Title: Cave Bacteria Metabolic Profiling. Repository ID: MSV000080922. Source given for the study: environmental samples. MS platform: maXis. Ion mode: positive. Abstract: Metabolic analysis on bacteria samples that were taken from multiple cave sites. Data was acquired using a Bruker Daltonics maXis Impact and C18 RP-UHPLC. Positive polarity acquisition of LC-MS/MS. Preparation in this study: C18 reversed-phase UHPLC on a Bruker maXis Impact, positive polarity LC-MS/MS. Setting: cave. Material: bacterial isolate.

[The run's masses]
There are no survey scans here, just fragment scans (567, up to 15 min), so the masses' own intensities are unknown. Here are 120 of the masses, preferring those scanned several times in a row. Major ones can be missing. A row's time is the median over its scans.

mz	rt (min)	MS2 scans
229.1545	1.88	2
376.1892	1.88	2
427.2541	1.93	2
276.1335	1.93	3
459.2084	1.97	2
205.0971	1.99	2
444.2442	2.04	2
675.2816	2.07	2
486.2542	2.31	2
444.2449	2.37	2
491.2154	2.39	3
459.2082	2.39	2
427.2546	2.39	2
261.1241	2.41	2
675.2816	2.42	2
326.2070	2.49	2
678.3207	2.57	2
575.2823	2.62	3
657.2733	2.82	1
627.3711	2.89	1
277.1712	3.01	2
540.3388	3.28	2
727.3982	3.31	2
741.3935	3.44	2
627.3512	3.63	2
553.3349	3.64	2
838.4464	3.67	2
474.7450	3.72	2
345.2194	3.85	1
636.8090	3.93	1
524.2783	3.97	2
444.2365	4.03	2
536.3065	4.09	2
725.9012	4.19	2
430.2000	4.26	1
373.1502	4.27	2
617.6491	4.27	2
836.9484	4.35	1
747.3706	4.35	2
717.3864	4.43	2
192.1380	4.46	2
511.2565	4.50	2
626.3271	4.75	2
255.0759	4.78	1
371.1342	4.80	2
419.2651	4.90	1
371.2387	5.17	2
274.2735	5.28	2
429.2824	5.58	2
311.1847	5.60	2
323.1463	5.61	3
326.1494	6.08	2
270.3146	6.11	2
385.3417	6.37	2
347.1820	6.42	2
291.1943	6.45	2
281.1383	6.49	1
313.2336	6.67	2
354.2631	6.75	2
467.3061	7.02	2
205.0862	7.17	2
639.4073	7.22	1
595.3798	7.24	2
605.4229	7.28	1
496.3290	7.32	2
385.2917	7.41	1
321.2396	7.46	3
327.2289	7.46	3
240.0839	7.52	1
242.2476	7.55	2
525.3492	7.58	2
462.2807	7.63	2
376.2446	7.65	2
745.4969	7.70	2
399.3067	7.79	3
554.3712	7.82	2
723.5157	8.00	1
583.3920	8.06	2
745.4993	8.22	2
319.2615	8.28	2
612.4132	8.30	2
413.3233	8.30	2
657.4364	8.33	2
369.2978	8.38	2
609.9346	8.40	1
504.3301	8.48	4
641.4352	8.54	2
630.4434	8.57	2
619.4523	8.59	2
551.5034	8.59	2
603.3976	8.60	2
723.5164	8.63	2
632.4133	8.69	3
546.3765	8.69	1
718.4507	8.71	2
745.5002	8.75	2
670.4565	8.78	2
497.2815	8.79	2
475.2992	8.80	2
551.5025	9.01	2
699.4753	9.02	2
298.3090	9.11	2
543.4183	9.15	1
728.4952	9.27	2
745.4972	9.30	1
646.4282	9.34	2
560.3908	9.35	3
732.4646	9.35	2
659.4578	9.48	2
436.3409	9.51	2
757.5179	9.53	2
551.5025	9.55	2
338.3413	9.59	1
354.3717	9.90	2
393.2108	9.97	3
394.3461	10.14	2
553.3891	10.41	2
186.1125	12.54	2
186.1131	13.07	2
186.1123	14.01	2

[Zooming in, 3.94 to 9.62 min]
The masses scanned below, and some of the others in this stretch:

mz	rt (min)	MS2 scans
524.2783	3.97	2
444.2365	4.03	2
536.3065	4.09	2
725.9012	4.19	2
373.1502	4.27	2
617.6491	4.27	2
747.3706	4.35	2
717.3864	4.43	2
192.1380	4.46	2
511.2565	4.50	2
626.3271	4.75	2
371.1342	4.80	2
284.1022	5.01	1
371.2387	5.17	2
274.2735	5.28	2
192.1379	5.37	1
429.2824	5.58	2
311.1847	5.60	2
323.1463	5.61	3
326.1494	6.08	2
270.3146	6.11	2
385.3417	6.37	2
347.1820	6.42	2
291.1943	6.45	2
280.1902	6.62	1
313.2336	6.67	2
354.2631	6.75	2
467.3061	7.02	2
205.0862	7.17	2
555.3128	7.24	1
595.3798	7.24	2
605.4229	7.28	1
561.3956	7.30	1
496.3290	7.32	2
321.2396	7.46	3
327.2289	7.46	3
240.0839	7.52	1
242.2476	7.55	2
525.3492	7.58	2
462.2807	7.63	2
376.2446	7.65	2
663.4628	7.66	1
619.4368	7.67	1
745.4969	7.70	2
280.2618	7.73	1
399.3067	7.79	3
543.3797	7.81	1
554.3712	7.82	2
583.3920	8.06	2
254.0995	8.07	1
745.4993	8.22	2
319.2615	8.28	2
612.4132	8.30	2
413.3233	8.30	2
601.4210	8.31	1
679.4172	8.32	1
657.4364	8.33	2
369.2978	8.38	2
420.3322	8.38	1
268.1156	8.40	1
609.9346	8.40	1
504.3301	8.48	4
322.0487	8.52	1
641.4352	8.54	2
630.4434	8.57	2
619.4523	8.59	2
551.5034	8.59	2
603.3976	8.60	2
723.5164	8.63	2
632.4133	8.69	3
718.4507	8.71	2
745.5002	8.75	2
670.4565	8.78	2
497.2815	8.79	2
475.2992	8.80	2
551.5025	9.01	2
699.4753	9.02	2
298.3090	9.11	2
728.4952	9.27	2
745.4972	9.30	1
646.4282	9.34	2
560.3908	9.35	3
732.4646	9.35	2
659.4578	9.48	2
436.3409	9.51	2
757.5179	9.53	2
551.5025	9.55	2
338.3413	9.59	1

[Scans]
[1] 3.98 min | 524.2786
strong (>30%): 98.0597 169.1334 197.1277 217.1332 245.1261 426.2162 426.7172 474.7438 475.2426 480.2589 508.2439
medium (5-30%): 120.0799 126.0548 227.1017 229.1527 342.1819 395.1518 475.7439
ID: Unassigned.

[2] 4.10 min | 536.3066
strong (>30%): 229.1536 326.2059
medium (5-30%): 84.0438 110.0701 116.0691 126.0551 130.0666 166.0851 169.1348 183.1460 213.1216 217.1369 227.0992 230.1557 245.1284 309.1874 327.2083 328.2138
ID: Ion C26H42N5O7+, likely [M+H]+ of C26H41N5O7; structure open. Likely class: Polypeptides. This scan alone may not settle the call.
Ranked candidates for C26H41N5O7 [M+H]+:
- CCC(C)C(NC(=O)C1CCCN1C(=O)C1CCCN1C(=O)C(NC(=O)C1CCC(=O)N1)C(C)C)C(=O)O (in silico): 0.09
- CC(C)CC(NC(=O)C1CCCN1C(=O)C1CCCN1C(=O)C(NC(=O)C1CCC(=O)N1)C(C)C)C(=O)O (in silico): 0.06
- other: 0.85

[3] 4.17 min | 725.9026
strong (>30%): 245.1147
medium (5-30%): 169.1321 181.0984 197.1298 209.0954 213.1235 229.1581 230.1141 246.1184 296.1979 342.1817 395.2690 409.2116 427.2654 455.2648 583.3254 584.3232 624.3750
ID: No confident match or formula.

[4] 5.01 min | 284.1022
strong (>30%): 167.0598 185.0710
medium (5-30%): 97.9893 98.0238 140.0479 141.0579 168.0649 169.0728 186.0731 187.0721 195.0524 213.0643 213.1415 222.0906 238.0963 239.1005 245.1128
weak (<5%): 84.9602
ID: Ion C15H14N3O3+, likely [M+H]+ of C15H13N3O3; structure open. Likely class: Indoles and derivatives.
Ranked candidates for C15H13N3O3 [M+H]+:
- 2-(9H-pyrido[3,4-b]indole-3-carbonylamino)propanoic acid, CC(NC(=O)c1cc2c(cn1)[nH]c1ccccc12)C(=O)O: 0.51
- CC(NC(=O)c1nccc2c1[nH]c1ccccc12)C(=O)O (in silico): 0.08
- other: 0.41

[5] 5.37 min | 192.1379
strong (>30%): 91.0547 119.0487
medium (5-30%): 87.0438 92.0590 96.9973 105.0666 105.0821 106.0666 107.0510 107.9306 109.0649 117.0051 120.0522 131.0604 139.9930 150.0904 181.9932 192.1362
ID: Peaks explained: 150.0904 C9H12NO+, 119.0487 C8H7O+, 109.0649 C7H9O+, 107.0510 C7H7O+, 106.0666 C7H8N+, 91.0547 C7H7+. Ion C12H18NO+, likely [M+H]+ of C12H17NO; structure open. Likely class: Benzene and substituted derivatives.
Ranked candidates for C12H17NO [M+H]+:
- DEET, CCN(CC)C(=O)c1cccc(C)c1: 0.25
- other: 0.75

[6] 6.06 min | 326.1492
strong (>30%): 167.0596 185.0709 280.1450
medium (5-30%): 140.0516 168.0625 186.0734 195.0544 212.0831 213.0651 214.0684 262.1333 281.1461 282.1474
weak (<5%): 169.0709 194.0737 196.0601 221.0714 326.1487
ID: Fragment formulas: 280.1450 C17H18N3O+, 195.0544 C12H7N2O+, 185.0709 C11H9N2O+, 167.0596 C11H7N2+. Ion C18H20N3O3+, likely [M+H]+ of C18H19N3O3; structure open.
Ranked candidates for C18H19N3O3 [M+H]+:
- CC(C)CC(NC(=O)c1cc2c(cn1)[nH]c1ccccc12)C(=O)O: 0.51
- CCC(C)C(NC(=O)c1cc2c(cn1)[nH]c1ccccc12)C(=O)O: 0.07
- other: 0.42

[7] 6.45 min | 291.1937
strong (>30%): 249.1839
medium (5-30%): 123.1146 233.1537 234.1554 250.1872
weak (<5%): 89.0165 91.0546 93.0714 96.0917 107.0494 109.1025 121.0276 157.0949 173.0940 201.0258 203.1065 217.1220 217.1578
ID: Fragment formulas: 249.1839 C16H25O2+, 233.1537 C15H21O2+. Ion formula C18H27O3+; adduct and structure open.
Ranked candidates:
- COC(=O)CC(O)c1cc(C(C)(C)C)c(O)c(C(C)(C)C)c1 as [M+H-H2O]+: 0.08
- 1-(3,5-ditert-butyl-4-hydroxyphenyl)butane-1,3-dione, CC(=O)CC(=O)c1cc(C(C)(C)C)c(O)c(C(C)(C)C)c1 as [M+H]+: 0.05
- other: 0.87

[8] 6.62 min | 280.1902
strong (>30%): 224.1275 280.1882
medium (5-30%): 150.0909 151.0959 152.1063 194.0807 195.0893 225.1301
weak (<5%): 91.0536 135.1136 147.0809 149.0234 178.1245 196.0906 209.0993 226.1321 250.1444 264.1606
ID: Ion C16H26NO3+, likely [M+H]+ of C16H25NO3; structure open.

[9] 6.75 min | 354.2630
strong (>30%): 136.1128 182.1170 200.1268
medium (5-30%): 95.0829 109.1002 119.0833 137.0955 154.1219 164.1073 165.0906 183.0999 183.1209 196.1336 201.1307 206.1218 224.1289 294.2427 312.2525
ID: Ion formula C20H36NO4+; adduct and structure open.

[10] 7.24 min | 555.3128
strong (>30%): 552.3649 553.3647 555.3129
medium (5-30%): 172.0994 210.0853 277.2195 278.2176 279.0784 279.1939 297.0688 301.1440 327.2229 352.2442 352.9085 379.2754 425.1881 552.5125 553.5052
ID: Ion formula probably C27H48NaO10+. Another ion of the same compound would help confirm this.

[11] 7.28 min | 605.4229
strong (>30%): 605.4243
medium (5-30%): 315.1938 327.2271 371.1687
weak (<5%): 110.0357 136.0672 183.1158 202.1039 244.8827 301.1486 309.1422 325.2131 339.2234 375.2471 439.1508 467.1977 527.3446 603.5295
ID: Ion formula probably C30H62NaO10+. Another ion of the same compound would help confirm this.

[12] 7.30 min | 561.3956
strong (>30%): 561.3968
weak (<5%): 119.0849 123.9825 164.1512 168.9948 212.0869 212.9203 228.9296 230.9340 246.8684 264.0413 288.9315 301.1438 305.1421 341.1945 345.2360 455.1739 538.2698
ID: Ion formula probably C28H58NaO9+. Another ion of the same compound would help confirm this.

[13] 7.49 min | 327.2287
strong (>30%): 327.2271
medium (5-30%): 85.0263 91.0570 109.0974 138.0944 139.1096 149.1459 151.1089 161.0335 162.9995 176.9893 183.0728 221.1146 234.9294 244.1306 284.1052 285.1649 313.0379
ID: Ion formula C20H32NaO2+; adduct and structure open. Another ion of the same compound would help confirm this.

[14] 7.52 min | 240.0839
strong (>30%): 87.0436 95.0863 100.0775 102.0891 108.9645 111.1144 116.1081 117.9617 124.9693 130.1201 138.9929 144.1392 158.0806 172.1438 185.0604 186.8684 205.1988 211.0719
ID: By mass alone: 100.0775 C5H10NO+, 87.0436 C4H7O2+.

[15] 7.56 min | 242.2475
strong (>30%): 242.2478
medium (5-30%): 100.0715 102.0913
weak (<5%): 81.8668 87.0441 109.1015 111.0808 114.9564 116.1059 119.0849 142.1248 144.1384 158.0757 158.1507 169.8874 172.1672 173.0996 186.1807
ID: Ion formula C15H32NO+; adduct and structure open. This scan alone may not settle the call.

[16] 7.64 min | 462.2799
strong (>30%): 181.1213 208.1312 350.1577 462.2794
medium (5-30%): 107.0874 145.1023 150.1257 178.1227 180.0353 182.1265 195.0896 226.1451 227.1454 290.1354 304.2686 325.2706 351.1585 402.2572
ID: Precursor loses C2H4O2 to 402.2572. By mass alone: 107.0874 C8H11+.

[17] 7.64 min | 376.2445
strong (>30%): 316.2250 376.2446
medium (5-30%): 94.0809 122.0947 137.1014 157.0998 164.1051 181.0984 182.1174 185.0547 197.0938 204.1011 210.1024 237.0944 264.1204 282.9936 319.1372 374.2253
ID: Precursor loses C2H4O2 to 316.2250. Ion formula probably C20H35NNaO4+. This scan alone may not settle the call.

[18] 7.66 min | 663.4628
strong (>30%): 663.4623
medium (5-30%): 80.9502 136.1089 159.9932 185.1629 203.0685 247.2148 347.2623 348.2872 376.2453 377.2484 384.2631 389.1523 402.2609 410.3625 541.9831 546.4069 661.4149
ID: Ion formula probably C33H68NaO11+. Another ion of the same compound would help confirm this.

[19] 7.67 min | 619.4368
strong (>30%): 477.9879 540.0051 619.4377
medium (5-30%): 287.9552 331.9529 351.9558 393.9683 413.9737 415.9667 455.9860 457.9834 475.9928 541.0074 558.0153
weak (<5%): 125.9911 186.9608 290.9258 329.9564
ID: Ion formula probably C31H64NaO10+. Another ion of the same compound would help confirm this. Much of the strong signal is not assigned to this ion.

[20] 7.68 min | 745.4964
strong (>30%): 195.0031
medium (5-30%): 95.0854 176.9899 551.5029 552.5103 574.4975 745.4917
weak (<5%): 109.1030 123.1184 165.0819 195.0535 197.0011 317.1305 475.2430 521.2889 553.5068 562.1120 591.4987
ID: Ion C38H75NaO10P+, likely [M+Na]+ of C38H75O10P; structure open. Likely class: Glycerophospholipids.

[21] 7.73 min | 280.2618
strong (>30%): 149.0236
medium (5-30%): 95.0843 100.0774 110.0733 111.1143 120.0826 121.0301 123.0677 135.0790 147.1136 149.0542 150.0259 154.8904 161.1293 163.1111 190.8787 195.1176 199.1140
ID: Unknown.

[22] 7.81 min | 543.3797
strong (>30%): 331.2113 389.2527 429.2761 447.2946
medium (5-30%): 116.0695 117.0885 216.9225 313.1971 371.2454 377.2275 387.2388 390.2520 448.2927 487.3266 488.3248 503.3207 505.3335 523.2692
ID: By mass alone: 116.0695 C5H10NO2+.

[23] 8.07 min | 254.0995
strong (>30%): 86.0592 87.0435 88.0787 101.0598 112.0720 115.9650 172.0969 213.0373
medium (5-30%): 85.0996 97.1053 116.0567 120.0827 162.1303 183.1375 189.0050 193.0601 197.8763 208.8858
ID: By mass alone: 87.0435 C4H7O2+, 86.0592 C4H8NO+, 85.0996 C6H13+.

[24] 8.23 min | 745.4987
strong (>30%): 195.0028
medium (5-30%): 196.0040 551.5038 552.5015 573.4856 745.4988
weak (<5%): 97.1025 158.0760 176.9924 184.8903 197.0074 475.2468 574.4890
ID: Ion C38H75NaO10P+, likely [M+Na]+ of C38H75O10P; structure open. Likely class: Glycerophospholipids.

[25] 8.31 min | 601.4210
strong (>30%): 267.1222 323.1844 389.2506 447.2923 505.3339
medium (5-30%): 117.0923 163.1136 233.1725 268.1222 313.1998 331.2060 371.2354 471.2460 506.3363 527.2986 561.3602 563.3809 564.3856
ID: Formula candidates: C33H62O7P+ 0.28.

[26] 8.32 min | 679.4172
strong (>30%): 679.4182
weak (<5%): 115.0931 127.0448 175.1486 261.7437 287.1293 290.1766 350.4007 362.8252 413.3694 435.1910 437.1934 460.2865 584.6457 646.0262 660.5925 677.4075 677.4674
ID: Ion formula C39H60NaO8+; adduct and structure open. Another ion of the same compound would help confirm this.

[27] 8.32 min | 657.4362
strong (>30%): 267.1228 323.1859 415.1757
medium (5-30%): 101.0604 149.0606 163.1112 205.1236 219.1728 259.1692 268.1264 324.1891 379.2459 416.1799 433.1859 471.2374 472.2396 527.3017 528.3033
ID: Fragments: 323.1859 C18H27O5+, 267.1228 C14H19O5+. [M+H]+ of C39H60O8; best candidate, uncertain: CC(C)(C)c1cc(CCC(=O)OCC(CO)(CO)COC(=O)CCc2cc(C(C)(C)C)c(O)c(C(C)(C)C)c2)cc(C(C)(C)C)c1O. Likely class: Benzene and substituted derivatives.
Ranked candidates for C39H60O8 [M+H]+:
- CC(C)(C)c1cc(CCC(=O)OCC(CO)(CO)COC(=O)CCc2cc(C(C)(C)C)c(O)c(C(C)(C)C)c2)cc(C(C)(C)C)c1O: 0.64
- CC(C)(C)c1cc(CCC(=O)OCC(C)(COC(=O)CCc2cc(C(C)(C)C)c(O)c(C(C)(C)C)c2)C(O)O)cc(C(C)(C)C)c1O: 0.07
- other: 0.29

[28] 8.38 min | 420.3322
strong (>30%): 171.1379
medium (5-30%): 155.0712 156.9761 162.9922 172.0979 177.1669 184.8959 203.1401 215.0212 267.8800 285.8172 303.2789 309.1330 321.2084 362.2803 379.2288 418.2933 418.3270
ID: Formula candidates: C22H46NO6+ 0.10.

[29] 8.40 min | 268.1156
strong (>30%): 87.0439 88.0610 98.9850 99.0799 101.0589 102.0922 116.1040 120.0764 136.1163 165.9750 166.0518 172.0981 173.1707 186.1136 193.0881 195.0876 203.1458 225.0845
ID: By mass alone: 87.0439 C4H7O2+. Formula candidates: C13H18NO5+ 0.16.

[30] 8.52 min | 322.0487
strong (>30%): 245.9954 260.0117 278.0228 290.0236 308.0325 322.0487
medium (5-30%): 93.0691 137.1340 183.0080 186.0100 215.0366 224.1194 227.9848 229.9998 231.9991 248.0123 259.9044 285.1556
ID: Precursor loses CH4O to 290.0236. Formula candidates: C13H12N3O5S+ 0.53. Top candidate: [M+H]+ of C13H11N3O5S. Under C13H12N3O5S+: fragment formulas: 308.0325 C12H10N3O5S+, 260.0117 C11H6N3O3S+.

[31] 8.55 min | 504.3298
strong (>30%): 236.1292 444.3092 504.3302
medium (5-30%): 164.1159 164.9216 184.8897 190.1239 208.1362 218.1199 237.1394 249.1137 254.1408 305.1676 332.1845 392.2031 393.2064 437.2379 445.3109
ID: Precursor loses C2H4O2 to 444.3092. Ion formula probably C27H47NNaO6+.

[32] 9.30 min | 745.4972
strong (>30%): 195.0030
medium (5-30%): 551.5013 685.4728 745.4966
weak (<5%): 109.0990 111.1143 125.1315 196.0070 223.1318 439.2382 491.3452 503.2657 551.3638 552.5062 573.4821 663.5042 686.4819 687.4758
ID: Ion formula probably C38H75NaO10P+. This scan alone may not settle the call.

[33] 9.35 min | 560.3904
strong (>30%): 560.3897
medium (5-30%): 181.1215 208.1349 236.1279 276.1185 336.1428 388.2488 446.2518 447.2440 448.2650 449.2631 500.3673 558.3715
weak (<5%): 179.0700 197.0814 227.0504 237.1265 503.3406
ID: Precursor loses C2H4O2 to 500.3673. Ion C31H55NNaO6+, likely [M+Na]+ of C31H55NO6; structure open. This scan alone may not settle the call.

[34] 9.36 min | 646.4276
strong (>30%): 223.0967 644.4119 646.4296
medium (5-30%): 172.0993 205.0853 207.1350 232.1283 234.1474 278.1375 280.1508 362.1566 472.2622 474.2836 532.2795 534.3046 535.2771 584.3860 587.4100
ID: Ion formula probably C35H61NNaO8+. This scan alone may not settle the call.

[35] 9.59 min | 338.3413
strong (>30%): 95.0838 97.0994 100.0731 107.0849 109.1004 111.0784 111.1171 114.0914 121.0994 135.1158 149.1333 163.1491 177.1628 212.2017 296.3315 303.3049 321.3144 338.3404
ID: Assigned product ions: 163.1491 C12H19+, 135.1158 C10H15+, 121.0994 C9H13+, 114.0914 C6H12NO+, 109.1004 C8H13+, 107.0849 C8H11+. Level 3: C22H43NO | [M+H]+ | FA 22:1 amide or isomer.

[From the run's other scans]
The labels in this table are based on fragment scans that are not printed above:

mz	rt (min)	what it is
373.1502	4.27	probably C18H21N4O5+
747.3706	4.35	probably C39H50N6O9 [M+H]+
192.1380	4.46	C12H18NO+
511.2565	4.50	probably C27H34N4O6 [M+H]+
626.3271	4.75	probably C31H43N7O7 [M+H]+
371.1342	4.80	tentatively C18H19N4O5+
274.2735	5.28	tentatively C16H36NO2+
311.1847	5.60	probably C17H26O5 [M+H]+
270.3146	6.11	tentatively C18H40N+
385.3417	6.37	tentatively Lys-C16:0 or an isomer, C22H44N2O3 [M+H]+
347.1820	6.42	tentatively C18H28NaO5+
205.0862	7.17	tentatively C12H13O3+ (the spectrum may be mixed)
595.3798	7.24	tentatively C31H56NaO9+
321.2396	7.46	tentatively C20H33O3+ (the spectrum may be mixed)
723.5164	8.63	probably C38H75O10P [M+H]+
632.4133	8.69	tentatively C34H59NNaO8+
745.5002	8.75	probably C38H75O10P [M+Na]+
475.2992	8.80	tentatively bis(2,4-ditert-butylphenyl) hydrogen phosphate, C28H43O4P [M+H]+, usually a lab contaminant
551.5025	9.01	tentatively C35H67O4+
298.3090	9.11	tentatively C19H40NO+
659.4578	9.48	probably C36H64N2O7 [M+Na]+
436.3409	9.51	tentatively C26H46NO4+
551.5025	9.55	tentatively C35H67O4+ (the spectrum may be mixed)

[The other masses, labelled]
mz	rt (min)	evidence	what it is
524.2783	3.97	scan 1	unassigned
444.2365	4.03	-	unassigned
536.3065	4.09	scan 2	probably C26H41N5O7 [M+H]+
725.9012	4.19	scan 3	unassigned
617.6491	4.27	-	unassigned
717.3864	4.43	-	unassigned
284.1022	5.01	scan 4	probably C15H13N3O3 [M+H]+
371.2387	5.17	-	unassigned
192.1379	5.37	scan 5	probably C12H17NO [M+H]+
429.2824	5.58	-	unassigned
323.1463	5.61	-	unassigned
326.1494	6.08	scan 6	probably C18H19N3O3 [M+H]+
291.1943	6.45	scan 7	C18H27O3+
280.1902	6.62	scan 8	probably C16H25NO3 [M+H]+
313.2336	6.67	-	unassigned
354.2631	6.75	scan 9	C20H36NO4+
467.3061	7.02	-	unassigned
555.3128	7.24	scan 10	tentatively C27H48NaO10+
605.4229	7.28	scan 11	tentatively C30H62NaO10+
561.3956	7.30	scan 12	tentatively C28H58NaO9+
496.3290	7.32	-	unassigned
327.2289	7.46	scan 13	probably C20H32NaO2+
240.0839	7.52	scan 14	unassigned
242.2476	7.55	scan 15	probably C15H32NO+
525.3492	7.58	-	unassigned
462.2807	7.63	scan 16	unassigned
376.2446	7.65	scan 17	tentatively C20H35NNaO4+
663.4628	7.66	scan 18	tentatively C33H68NaO11+
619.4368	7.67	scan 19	tentatively C31H64NaO10+ (the spectrum may be mixed)
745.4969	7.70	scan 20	probably C38H75O10P [M+Na]+
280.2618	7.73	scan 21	unassigned
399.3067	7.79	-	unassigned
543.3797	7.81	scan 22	unassigned
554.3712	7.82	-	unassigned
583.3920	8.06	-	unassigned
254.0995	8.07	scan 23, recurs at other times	unassigned (perhaps background, or a peak's tail)
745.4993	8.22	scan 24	probably C38H75O10P [M+Na]+
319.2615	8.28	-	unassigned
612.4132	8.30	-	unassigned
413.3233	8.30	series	probably a PEG-type polymer or detergent, one of a series with steps of C2H4O
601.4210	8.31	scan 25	unassigned
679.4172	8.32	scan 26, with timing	probably [M+Na]+ of the molecule that gives 657.4364 (C39H60O8), usually a lab contaminant
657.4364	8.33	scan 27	tentatively CC(C)(C)c1cc(CCC(=O)OCC(CO)(CO)COC(=O)CCc2cc(C(C)(C)C)c(O)c(C(C)(C)C)c2)cc(C(C)(C)C)c1O, C39H60O8 [M+H]+, usually a lab contaminant
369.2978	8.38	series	probably a PEG-type polymer or detergent, one of a series with steps of C2H4O
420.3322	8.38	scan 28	unassigned
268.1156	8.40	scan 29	unassigned
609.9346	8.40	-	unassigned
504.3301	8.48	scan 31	tentatively C27H47NNaO6+
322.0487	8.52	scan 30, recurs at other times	unassigned (perhaps background, or a peak's tail)
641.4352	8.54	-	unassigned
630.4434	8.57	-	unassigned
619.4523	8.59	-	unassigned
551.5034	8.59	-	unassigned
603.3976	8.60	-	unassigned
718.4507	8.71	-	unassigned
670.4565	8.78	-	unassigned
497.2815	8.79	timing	probably [M+Na]+ of the molecule that gives 475.2992 (C28H43O4P), usually a lab contaminant
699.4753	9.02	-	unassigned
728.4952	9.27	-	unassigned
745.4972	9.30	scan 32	tentatively C38H75NaO10P+
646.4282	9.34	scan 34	tentatively C35H61NNaO8+
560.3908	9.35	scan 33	probably C31H55NO6 [M+Na]+
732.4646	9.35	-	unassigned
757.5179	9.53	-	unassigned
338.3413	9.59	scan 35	tentatively FA 22:1 amide or an isomer, C22H43NO [M+H]+, usually a lab contaminant

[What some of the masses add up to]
- At 8.33 min, 2 masses probably come from one molecule, tentatively CC(C)(C)c1cc(CCC(=O)OCC(CO)(CO)COC(=O)CCc2cc(C(C)(C)C)c(O)c(C(C)(C)C)c2)cc(C(C)(C)C)c1O (C39H60O8), usually a lab contaminant: 657.4364 [M+H]+ and 679.4172 [M+Na]+.
- At 8.80 min, 2 masses probably come from one molecule, tentatively bis(2,4-ditert-butylphenyl) hydrogen phosphate (C28H43O4P), usually a lab contaminant: 475.2992 [M+H]+ and 497.2815 [M+Na]+.